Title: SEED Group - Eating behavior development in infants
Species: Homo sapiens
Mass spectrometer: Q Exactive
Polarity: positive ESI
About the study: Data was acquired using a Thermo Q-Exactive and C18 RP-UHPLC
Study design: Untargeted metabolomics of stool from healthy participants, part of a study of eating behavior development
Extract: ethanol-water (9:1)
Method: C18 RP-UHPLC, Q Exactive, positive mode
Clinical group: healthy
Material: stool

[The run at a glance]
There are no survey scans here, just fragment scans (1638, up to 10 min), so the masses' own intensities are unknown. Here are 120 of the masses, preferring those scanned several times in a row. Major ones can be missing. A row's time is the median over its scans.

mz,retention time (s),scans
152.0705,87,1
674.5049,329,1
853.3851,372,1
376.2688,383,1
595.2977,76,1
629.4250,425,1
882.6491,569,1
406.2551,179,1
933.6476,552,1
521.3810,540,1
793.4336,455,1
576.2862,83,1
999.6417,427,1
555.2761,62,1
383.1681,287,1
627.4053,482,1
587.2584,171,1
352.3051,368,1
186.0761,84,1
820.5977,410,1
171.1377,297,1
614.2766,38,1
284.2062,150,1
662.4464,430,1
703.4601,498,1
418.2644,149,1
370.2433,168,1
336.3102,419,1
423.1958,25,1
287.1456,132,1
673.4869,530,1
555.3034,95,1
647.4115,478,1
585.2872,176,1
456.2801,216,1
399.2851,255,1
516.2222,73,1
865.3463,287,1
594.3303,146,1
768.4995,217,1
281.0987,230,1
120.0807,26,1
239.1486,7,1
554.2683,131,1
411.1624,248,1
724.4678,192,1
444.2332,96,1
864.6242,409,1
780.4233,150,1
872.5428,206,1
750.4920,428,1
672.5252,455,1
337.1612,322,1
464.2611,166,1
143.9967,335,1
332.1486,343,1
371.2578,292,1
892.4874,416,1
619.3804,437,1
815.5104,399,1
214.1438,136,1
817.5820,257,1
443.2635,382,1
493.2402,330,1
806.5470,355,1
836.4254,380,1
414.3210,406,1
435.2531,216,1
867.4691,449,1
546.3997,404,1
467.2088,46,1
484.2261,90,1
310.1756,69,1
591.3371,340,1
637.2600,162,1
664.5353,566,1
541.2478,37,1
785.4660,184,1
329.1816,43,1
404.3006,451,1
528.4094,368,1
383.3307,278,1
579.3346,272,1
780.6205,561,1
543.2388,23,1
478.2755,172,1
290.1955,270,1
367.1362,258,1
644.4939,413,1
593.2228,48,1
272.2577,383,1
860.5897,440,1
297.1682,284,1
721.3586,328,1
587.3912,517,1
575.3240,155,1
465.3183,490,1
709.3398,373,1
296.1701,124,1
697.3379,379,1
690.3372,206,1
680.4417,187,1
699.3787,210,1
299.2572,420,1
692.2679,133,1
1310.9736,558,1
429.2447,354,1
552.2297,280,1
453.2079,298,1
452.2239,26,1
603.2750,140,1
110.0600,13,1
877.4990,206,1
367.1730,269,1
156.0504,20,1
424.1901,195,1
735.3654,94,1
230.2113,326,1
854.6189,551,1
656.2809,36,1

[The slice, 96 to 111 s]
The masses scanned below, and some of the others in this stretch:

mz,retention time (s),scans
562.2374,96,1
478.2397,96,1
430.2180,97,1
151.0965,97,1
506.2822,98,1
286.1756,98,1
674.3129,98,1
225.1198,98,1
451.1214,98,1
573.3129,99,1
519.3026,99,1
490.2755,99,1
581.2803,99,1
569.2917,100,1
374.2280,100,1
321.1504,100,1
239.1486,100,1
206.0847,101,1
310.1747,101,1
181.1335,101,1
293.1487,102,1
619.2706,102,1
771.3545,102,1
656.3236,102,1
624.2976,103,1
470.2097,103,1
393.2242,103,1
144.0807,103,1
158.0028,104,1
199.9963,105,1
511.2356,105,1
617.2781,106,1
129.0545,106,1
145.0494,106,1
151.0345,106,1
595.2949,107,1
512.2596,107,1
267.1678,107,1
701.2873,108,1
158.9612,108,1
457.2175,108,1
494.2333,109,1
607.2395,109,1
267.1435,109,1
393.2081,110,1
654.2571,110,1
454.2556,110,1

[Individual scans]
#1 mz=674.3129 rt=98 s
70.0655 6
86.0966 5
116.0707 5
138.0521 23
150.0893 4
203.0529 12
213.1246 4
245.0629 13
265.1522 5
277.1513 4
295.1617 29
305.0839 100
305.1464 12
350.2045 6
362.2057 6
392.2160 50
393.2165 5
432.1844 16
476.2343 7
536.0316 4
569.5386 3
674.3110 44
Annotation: Fragments with one fitting formula: 86.0966 C5H12N+, 70.0655 C4H8N+. No formula scored well. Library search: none.

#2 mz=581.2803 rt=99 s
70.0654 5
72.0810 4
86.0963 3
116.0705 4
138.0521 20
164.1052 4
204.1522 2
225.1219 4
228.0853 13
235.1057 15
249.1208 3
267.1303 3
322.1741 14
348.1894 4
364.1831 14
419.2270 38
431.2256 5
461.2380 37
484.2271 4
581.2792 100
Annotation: Likely formula C25H42N4O10 ([M+Na]+, ion C25H42N4NaO10+).
Peaks: 70.0654: C4H8N+; 72.0810: C4H10N+; 86.0963: C5H12N+; 116.0705: C5H10NO2+; 138.0521: C5H9NNaO2+; 164.1052: C8H15NNaO+; 228.0853: C8H12N4O4+•; 235.1057: C10H16N2NaO3+; 249.1208: C11H18N2NaO3+; 267.1303: C8H19N4O6+; 322.1741: C14H25N3NaO4+; 348.1894: C16H27N3NaO4+; 364.1831: C16H27N3NaO5+; 581.2792: C25H42N4NaO10+ (precursor)

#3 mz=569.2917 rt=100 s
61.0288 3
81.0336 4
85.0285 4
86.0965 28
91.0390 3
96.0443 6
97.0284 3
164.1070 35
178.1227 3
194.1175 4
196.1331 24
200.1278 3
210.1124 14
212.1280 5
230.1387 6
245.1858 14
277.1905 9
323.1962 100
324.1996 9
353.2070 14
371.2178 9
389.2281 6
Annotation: Losses from the precursor: C12H20O10 to 245.1858. Fragments with one fitting formula: 164.1070 C10H14NO+, 96.0443 C5H6NO+, 86.0965 C5H12N+. No formula scored well. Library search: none.

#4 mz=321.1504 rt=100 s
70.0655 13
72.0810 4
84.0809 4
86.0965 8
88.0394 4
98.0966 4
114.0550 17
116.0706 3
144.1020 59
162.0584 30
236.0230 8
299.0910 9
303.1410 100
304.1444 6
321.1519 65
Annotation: Losses from the precursor: H2O to 303.1410. Fragments with one fitting formula: 114.0550 C5H8NO2+, 86.0965 C5H12N+, 70.0655 C4H8N+. No formula scored well. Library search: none.

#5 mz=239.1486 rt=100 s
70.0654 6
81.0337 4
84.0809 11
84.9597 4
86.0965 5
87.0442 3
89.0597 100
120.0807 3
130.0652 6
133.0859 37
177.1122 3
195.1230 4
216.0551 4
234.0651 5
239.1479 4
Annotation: Fragments with one fitting formula: 89.0597 C4H9O2+, 84.0809 C5H10N+, 70.0654 C4H8N+. No formula scored well. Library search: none.

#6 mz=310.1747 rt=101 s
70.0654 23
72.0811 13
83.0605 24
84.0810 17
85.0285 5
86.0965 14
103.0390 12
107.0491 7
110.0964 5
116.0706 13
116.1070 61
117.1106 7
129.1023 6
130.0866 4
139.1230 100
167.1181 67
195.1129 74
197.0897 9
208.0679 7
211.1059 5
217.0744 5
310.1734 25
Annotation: Formula candidates: C15H24N3O4+ 0.68. Top candidate: [M+H]+ of C15H23N3O4. Assuming C15H24N3O4+: fragment formulas: 195.1129 C10H15N2O2+, 167.1181 C9H15N2O+, 139.1230 C8H15N2+, 130.0866 C6H12NO2+, 129.1023 C6H13N2O+, 116.1070 C6H14NO+, 116.0706 C5H10NO2+, 110.0964 C7H12N+, 107.0491 C7H7O+, 103.0390 C4H7O3+, 86.0965 C5H12N+, 85.0285 C4H5O2+, 84.0810 C5H10N+, 83.0605 C4H7N2+, 72.0811 C4H10N+, 70.0654 C4H8N+. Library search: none.

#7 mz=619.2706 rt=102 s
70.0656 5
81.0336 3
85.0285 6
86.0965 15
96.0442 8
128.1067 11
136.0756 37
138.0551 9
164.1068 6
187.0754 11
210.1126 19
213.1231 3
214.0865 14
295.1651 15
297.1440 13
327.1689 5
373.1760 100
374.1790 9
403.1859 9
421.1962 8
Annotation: Tentative composition C26H40N6NaO10+. Another ion of the same compound would help confirm this.
Peaks: 70.0656: C4H8N+; 85.0285: C4H5O2+; 86.0965: C5H12N+; 96.0442: C5H6NO+; 128.1067: C7H14NO+; 136.0756: C8H10NO+; 138.0551: C7H8NO2+; 164.1068: C10H14NO+; 187.0754: C12H11O2+; 210.1126: C11H16NO3+; 214.0865: C13H12NO2+; 403.1859: C21H27N2O6+

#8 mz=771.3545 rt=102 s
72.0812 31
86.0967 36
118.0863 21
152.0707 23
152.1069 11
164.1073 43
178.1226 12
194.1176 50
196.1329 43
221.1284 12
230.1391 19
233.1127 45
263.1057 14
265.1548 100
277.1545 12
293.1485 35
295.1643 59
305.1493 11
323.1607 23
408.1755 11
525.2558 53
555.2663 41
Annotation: Fragments with one fitting formula: 164.1073 C10H14NO+, 152.1069 C9H14NO+, 152.0707 C8H10NO2+, 118.0863 C5H12NO2+, 86.0967 C5H12N+, 72.0812 C4H10N+. No formula scored well. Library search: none.

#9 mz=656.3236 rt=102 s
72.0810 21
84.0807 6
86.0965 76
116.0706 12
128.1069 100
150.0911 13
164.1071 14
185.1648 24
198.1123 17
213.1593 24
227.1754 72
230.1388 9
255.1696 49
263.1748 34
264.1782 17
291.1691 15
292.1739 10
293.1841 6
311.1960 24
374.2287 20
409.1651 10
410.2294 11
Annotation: Fragments with one fitting formula: 164.1071 C10H14NO+, 150.0911 C9H12NO+, 128.1069 C7H14NO+, 116.0706 C5H10NO2+, 86.0965 C5H12N+, 84.0807 C5H10N+, 72.0810 C4H10N+. No formula scored well. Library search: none.

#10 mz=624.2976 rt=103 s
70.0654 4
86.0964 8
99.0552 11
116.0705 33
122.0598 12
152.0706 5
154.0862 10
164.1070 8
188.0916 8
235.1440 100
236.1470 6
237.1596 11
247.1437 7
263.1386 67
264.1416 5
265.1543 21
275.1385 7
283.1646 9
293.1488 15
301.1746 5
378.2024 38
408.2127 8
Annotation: Fragments with one fitting formula: 164.1070 C10H14NO+, 154.0862 C8H12NO2+, 122.0598 C7H8NO+, 116.0705 C5H10NO2+, 99.0552 C4H7N2O+, 86.0964 C5H12N+. Formula candidates: C26H46N3O14+ 0.19. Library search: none.

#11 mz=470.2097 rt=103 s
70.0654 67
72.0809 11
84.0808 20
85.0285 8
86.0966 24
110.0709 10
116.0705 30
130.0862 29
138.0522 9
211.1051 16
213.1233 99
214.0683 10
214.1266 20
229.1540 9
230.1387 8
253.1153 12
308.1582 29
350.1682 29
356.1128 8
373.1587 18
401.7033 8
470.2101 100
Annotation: Tentative composition C19H33N3NaO9+. Another ion of the same compound would help confirm this.
Peaks: 70.0654: C4H8N+; 72.0809: C4H10N+; 84.0808: C5H10N+; 85.0285: C4H5O2+; 86.0966: C5H12N+; 110.0709: C5H8N3+; 116.0705: C5H10NO2+; 130.0862: C6H12NO2+; 138.0522: C5H9NNaO2+; 211.1051: C8H16N2NaO3+; 213.1233: C10H17N2O3+; 214.0683: C7H13NNaO5+; 229.1540: C11H21N2O3+; 230.1387: C11H20NO4+; 253.1153: C10H18N2NaO4+; 308.1582: C13H23N3NaO4+; 350.1682: C15H25N3NaO5+; 373.1587: C14H26N2NaO8+ loss of C5H7NO; 470.2101: C19H33N3NaO9+ (precursor)

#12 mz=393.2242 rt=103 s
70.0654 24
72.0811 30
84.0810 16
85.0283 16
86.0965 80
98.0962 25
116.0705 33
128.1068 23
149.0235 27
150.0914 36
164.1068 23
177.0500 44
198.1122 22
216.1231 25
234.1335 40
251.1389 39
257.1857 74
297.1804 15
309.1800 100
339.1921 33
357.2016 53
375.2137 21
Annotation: Likely formula C17H32N2O8 ([M+H]+, ion C17H33N2O8+).
Peaks: 70.0654: C4H8N+; 72.0811: C4H10N+; 84.0810: C5H10N+; 85.0283: C4H5O2+; 86.0965: C5H12N+; 98.0962: C6H12N+; 116.0705: C5H10NO2+; 128.1068: C7H14NO+; 149.0235: C8H5O3+; 150.0914: C9H12NO+; 164.1068: C10H14NO+; 177.0500: C5H9N2O5+; 198.1122: C10H16NO3+; 216.1231: C10H18NO4+; 234.1335: C10H20NO5+; 257.1857: C13H25N2O3+; 297.1804: C15H25N2O4+; 309.1800: C16H25N2O4+; 339.1921: C17H27N2O5+ loss of 3 H2O; 357.2016: C17H29N2O6+ loss of 2 H2O; 375.2137: C17H31N2O7+ loss of H2O

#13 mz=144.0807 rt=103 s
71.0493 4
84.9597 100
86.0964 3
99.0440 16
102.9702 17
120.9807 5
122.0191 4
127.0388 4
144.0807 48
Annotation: Tentative composition C10H10N+. Some main peaks are unassigned, so the spectrum may be mixed.

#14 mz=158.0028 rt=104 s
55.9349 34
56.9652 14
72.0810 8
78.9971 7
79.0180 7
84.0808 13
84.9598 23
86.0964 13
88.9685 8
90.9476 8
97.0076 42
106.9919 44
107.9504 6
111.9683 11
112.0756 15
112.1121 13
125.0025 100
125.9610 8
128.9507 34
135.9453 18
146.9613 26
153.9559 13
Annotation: Fragments with one fitting formula: 79.0180 C5H3O+. No formula scored well. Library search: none.

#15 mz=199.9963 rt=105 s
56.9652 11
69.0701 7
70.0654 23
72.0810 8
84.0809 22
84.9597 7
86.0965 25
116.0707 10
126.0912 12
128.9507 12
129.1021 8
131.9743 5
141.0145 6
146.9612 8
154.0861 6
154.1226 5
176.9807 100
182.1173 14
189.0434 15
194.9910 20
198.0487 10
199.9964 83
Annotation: Likely inorganic or metal-containing ion.

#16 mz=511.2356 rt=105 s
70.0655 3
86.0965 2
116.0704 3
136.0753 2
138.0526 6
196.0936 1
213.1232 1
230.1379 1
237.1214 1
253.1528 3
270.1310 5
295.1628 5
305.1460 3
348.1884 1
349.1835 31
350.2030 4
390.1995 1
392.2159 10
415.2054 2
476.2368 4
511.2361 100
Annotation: Likely formula C20H40O13 ([M+Na]+, ion C20H40NaO13+). Class: Organooxygen compounds. Another ion of the same compound would help confirm this.
Peaks: 349.1835: C14H30NaO8+; 511.2361: C20H40NaO13+ (precursor)

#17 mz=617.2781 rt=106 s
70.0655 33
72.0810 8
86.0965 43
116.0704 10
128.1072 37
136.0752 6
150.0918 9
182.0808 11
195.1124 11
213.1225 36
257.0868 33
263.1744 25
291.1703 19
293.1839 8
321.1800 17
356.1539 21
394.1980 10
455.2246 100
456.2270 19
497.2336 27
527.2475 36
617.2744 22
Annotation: Tentative composition C25H41N6O12+. The call may need more than this one scan.
Peaks: 70.0655: C4H8N+; 72.0810: C4H10N+; 86.0965: C5H12N+; 116.0704: C5H10NO2+; 128.1072: C7H14NO+; 136.0752: C8H10NO+; 150.0918: C9H12NO+; 182.0808: C9H12NO3+; 195.1124: C10H15N2O2+; 213.1225: C10H17N2O3+; 257.0868: C8H17O9+; 263.1744: C15H23N2O2+; 291.1703: C16H23N2O3+; 321.1800: C17H25N2O4+; 394.1980: C19H28N3O6+; 455.2246: C19H31N6O7+; 617.2744: C25H41N6O12+ (precursor)

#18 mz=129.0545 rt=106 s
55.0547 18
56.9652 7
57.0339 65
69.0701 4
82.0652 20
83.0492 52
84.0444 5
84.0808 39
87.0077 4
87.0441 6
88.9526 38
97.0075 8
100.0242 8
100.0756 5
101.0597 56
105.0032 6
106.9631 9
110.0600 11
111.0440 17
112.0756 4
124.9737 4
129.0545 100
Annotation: Losses from the precursor: H2O to 111.0440, CO to 101.0597, CH2O2 to 83.0492, C2H2O3 to 55.0547. Fragments with one fitting formula: 111.0440 C6H7O2+, 101.0597 C5H9O2+, 87.0441 C4H7O2+, 87.0077 C3H3O3+, 84.0444 C4H6NO+, 83.0492 C5H7O+, 69.0701 C5H9+, 57.0339 C3H5O+, 55.0547 C4H7+. No formula scored well. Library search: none.

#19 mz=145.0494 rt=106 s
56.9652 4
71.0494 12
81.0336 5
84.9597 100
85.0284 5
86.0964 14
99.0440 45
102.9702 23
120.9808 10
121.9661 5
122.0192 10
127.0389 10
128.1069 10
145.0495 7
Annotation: Losses from the precursor: CH2O2 to 99.0440, C2H2O3 to 71.0494. Fragments with one fitting formula: 127.0389 C6H7O3+, 99.0440 C5H7O2+, 85.0284 C4H5O2+, 81.0336 C5H5O+, 71.0494 C4H7O+. No formula scored well. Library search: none.

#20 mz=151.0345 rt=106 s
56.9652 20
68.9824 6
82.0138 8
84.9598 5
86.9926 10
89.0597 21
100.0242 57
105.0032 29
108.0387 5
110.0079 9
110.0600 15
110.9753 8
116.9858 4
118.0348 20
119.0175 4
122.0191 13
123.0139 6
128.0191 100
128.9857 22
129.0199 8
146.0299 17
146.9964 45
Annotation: Probably not a sample metabolite as such: magnesium adduct ion, MgC5H7N2O2+. This scan alone may not settle the call.

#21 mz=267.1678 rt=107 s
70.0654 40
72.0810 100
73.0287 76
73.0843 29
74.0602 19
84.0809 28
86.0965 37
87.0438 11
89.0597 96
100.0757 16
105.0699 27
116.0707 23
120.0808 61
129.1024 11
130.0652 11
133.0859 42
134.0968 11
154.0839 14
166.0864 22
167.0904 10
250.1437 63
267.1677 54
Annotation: Likely formula C12H24N2O3 ([M+Na]+, ion C12H24N2NaO3+). This scan alone may not settle the call.
Chance of each structure for C12H24N2O3 [M+Na]+: Isoleucylisoleucine, CCC(C)C(N)C(=O)NC(C(=O)O)C(C)CC: 0.05; H-Ile-Leu-OH, CCC(C)C(N)C(=O)NC(CC(C)C)C(=O)O: 0.03; Leucylleucine, CC(C)CC(N)C(=O)NC(CC(C)C)C(=O)O: 0.03; none of these: 0.89
Peaks: 70.0654: C4H8N+; 72.0810: C4H10N+; 73.0287: C3H5O2+; 74.0602: C3H8NO+; 84.0809: C5H10N+; 86.0965: C5H12N+; 87.0438: C4H7O2+; 100.0757: C5H10NO+; 105.0699: C8H9+; 116.0707: C5H10NO2+; 120.0808: C8H10N+; 129.1024: C6H13N2O+; 130.0652: C9H8N+; 134.0968: C9H12N+; 154.0839: C6H13NNaO2+; 166.0864: C9H12NO2+; 267.1677: C12H24N2NaO3+ (precursor)

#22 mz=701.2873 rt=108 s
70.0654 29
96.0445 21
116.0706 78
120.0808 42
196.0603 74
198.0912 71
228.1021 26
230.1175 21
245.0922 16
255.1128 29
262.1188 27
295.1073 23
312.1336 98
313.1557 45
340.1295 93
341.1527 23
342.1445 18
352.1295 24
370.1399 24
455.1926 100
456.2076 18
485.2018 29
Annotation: Fragments with one fitting formula: 120.0808 C8H10N+, 116.0706 C5H10NO2+, 96.0445 C5H6NO+, 70.0654 C4H8N+. No formula scored well. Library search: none.

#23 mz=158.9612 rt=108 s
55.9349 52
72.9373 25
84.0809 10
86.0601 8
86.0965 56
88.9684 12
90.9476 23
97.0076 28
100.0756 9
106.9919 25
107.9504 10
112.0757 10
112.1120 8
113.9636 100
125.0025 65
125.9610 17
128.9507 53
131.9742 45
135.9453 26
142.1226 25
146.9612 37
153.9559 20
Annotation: Likely inorganic or metal-containing ion.

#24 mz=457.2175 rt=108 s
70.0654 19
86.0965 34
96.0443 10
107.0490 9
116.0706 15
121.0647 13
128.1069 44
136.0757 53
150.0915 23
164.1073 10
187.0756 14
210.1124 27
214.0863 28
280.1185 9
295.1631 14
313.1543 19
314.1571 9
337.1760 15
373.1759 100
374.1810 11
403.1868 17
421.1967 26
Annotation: Likely formula C21H32N2O9 ([M+H]+, ion C21H33N2O9+). Class: Carboxylic acids and derivatives.
Peaks: 70.0654: C4H8N+; 86.0965: C5H12N+; 96.0443: C5H6NO+; 107.0490: C7H7O+; 116.0706: C5H10NO2+; 121.0647: C8H9O+; 128.1069: C7H14NO+; 136.0757: C8H10NO+; 150.0915: C9H12NO+; 164.1073: C10H14NO+; 187.0756: C12H11O2+; 210.1124: C11H16NO3+; 214.0863: C13H12NO2+; 280.1185: C14H18NO5+; 313.1543: C18H21N2O3+; 337.1760: C17H25N2O5+; 373.1759: C20H25N2O5+; 403.1868: C21H27N2O6+ loss of 3 H2O; 421.1967: C21H29N2O7+ loss of 2 H2O

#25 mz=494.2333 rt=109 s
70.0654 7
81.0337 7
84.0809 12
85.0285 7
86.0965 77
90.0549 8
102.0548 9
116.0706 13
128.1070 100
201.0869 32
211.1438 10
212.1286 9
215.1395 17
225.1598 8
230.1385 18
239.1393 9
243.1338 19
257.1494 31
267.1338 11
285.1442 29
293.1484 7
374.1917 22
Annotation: Fragments with one fitting formula: 128.1070 C7H14NO+, 116.0706 C5H10NO2+, 102.0548 C4H8NO2+, 90.0549 C3H8NO2+, 86.0965 C5H12N+, 85.0285 C4H5O2+, 84.0809 C5H10N+, 81.0337 C5H5O+, 70.0654 C4H8N+. Formula candidates: C20H36N3O11+ 0.15. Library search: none.

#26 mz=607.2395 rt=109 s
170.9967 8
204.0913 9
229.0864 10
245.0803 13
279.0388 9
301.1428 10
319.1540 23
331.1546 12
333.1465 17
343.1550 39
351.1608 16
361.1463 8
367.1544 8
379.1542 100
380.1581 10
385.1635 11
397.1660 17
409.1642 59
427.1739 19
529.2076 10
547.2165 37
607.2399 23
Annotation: Tentative composition C30H39O13+.
Peaks: 229.0864: C14H13O3+; 245.0803: C14H13O4+; 301.1428: C18H21O4+; 319.1540: C18H23O5+; 331.1546: C19H23O5+; 343.1550: C20H23O5+; 367.1544: C22H23O5+; 379.1542: C23H23O5+; 385.1635: C22H25O6+; 409.1642: C24H25O6+; 427.1739: C24H27O7+; 529.2076: C28H33O10+ loss of C2H6O3; 547.2165: C28H35O11+ loss of C2H4O2; 607.2399: C30H39O13+ (precursor)

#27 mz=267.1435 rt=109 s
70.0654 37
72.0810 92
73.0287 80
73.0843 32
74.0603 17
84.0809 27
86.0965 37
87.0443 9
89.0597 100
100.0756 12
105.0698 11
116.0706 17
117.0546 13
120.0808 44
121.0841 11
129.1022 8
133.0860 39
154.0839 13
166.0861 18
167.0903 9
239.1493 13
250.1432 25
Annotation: Losses from the precursor: CO to 239.1493. Fragments with one fitting formula: 129.1022 C6H13N2O+, 120.0808 C8H10N+, 117.0546 C5H9O3+, 116.0706 C5H10NO2+, 100.0756 C5H10NO+, 89.0597 C4H9O2+, 87.0443 C4H7O2+, 86.0965 C5H12N+, 84.0809 C5H10N+, 74.0603 C3H8NO+, 73.0287 C3H5O2+, 72.0810 C4H10N+, 70.0654 C4H8N+. No formula scored well. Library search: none.

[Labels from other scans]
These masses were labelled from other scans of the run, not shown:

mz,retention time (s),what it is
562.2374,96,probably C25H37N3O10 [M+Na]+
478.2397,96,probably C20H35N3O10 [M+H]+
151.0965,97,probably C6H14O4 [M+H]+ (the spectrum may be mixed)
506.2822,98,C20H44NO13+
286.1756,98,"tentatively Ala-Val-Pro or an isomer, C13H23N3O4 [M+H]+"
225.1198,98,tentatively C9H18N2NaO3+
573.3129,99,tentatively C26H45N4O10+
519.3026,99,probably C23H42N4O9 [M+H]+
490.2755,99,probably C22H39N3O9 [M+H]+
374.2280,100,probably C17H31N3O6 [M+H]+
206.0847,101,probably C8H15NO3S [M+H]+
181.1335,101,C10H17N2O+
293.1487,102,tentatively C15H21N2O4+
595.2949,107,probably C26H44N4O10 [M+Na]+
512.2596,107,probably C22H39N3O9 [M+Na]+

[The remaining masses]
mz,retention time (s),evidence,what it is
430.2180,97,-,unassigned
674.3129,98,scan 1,unassigned
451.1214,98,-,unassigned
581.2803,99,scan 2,probably C25H42N4O10 [M+Na]+
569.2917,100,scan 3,unassigned
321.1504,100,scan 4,unassigned
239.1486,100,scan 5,unassigned
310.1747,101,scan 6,unassigned
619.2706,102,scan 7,tentatively C26H40N6NaO10+
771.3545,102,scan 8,unassigned
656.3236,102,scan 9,unassigned
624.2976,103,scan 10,unassigned
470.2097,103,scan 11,tentatively C19H33N3NaO9+
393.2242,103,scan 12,probably C17H32N2O8 [M+H]+
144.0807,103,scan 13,tentatively C10H10N+ (the spectrum may be mixed)
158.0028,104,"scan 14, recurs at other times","unassigned (perhaps background, or a peak's tail)"
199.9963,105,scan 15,probably an inorganic or metal-containing ion
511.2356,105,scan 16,probably C20H40O13 [M+Na]+
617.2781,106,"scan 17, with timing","tentatively C25H41N6O12+, though it may just be [M+2Na-H]+ of the molecule that gives 595.2949 (C26H44N4O10)"
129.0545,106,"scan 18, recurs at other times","unassigned (perhaps background, or a peak's tail)"
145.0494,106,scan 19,unassigned
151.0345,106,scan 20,probably a magnesium adduct ion
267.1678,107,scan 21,probably C12H24N2O3 [M+Na]+
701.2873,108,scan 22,unassigned
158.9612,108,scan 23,probably an inorganic or metal-containing ion
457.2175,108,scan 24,probably C21H32N2O9 [M+H]+
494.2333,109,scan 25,unassigned
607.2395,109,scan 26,tentatively C30H39O13+
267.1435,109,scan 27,unassigned
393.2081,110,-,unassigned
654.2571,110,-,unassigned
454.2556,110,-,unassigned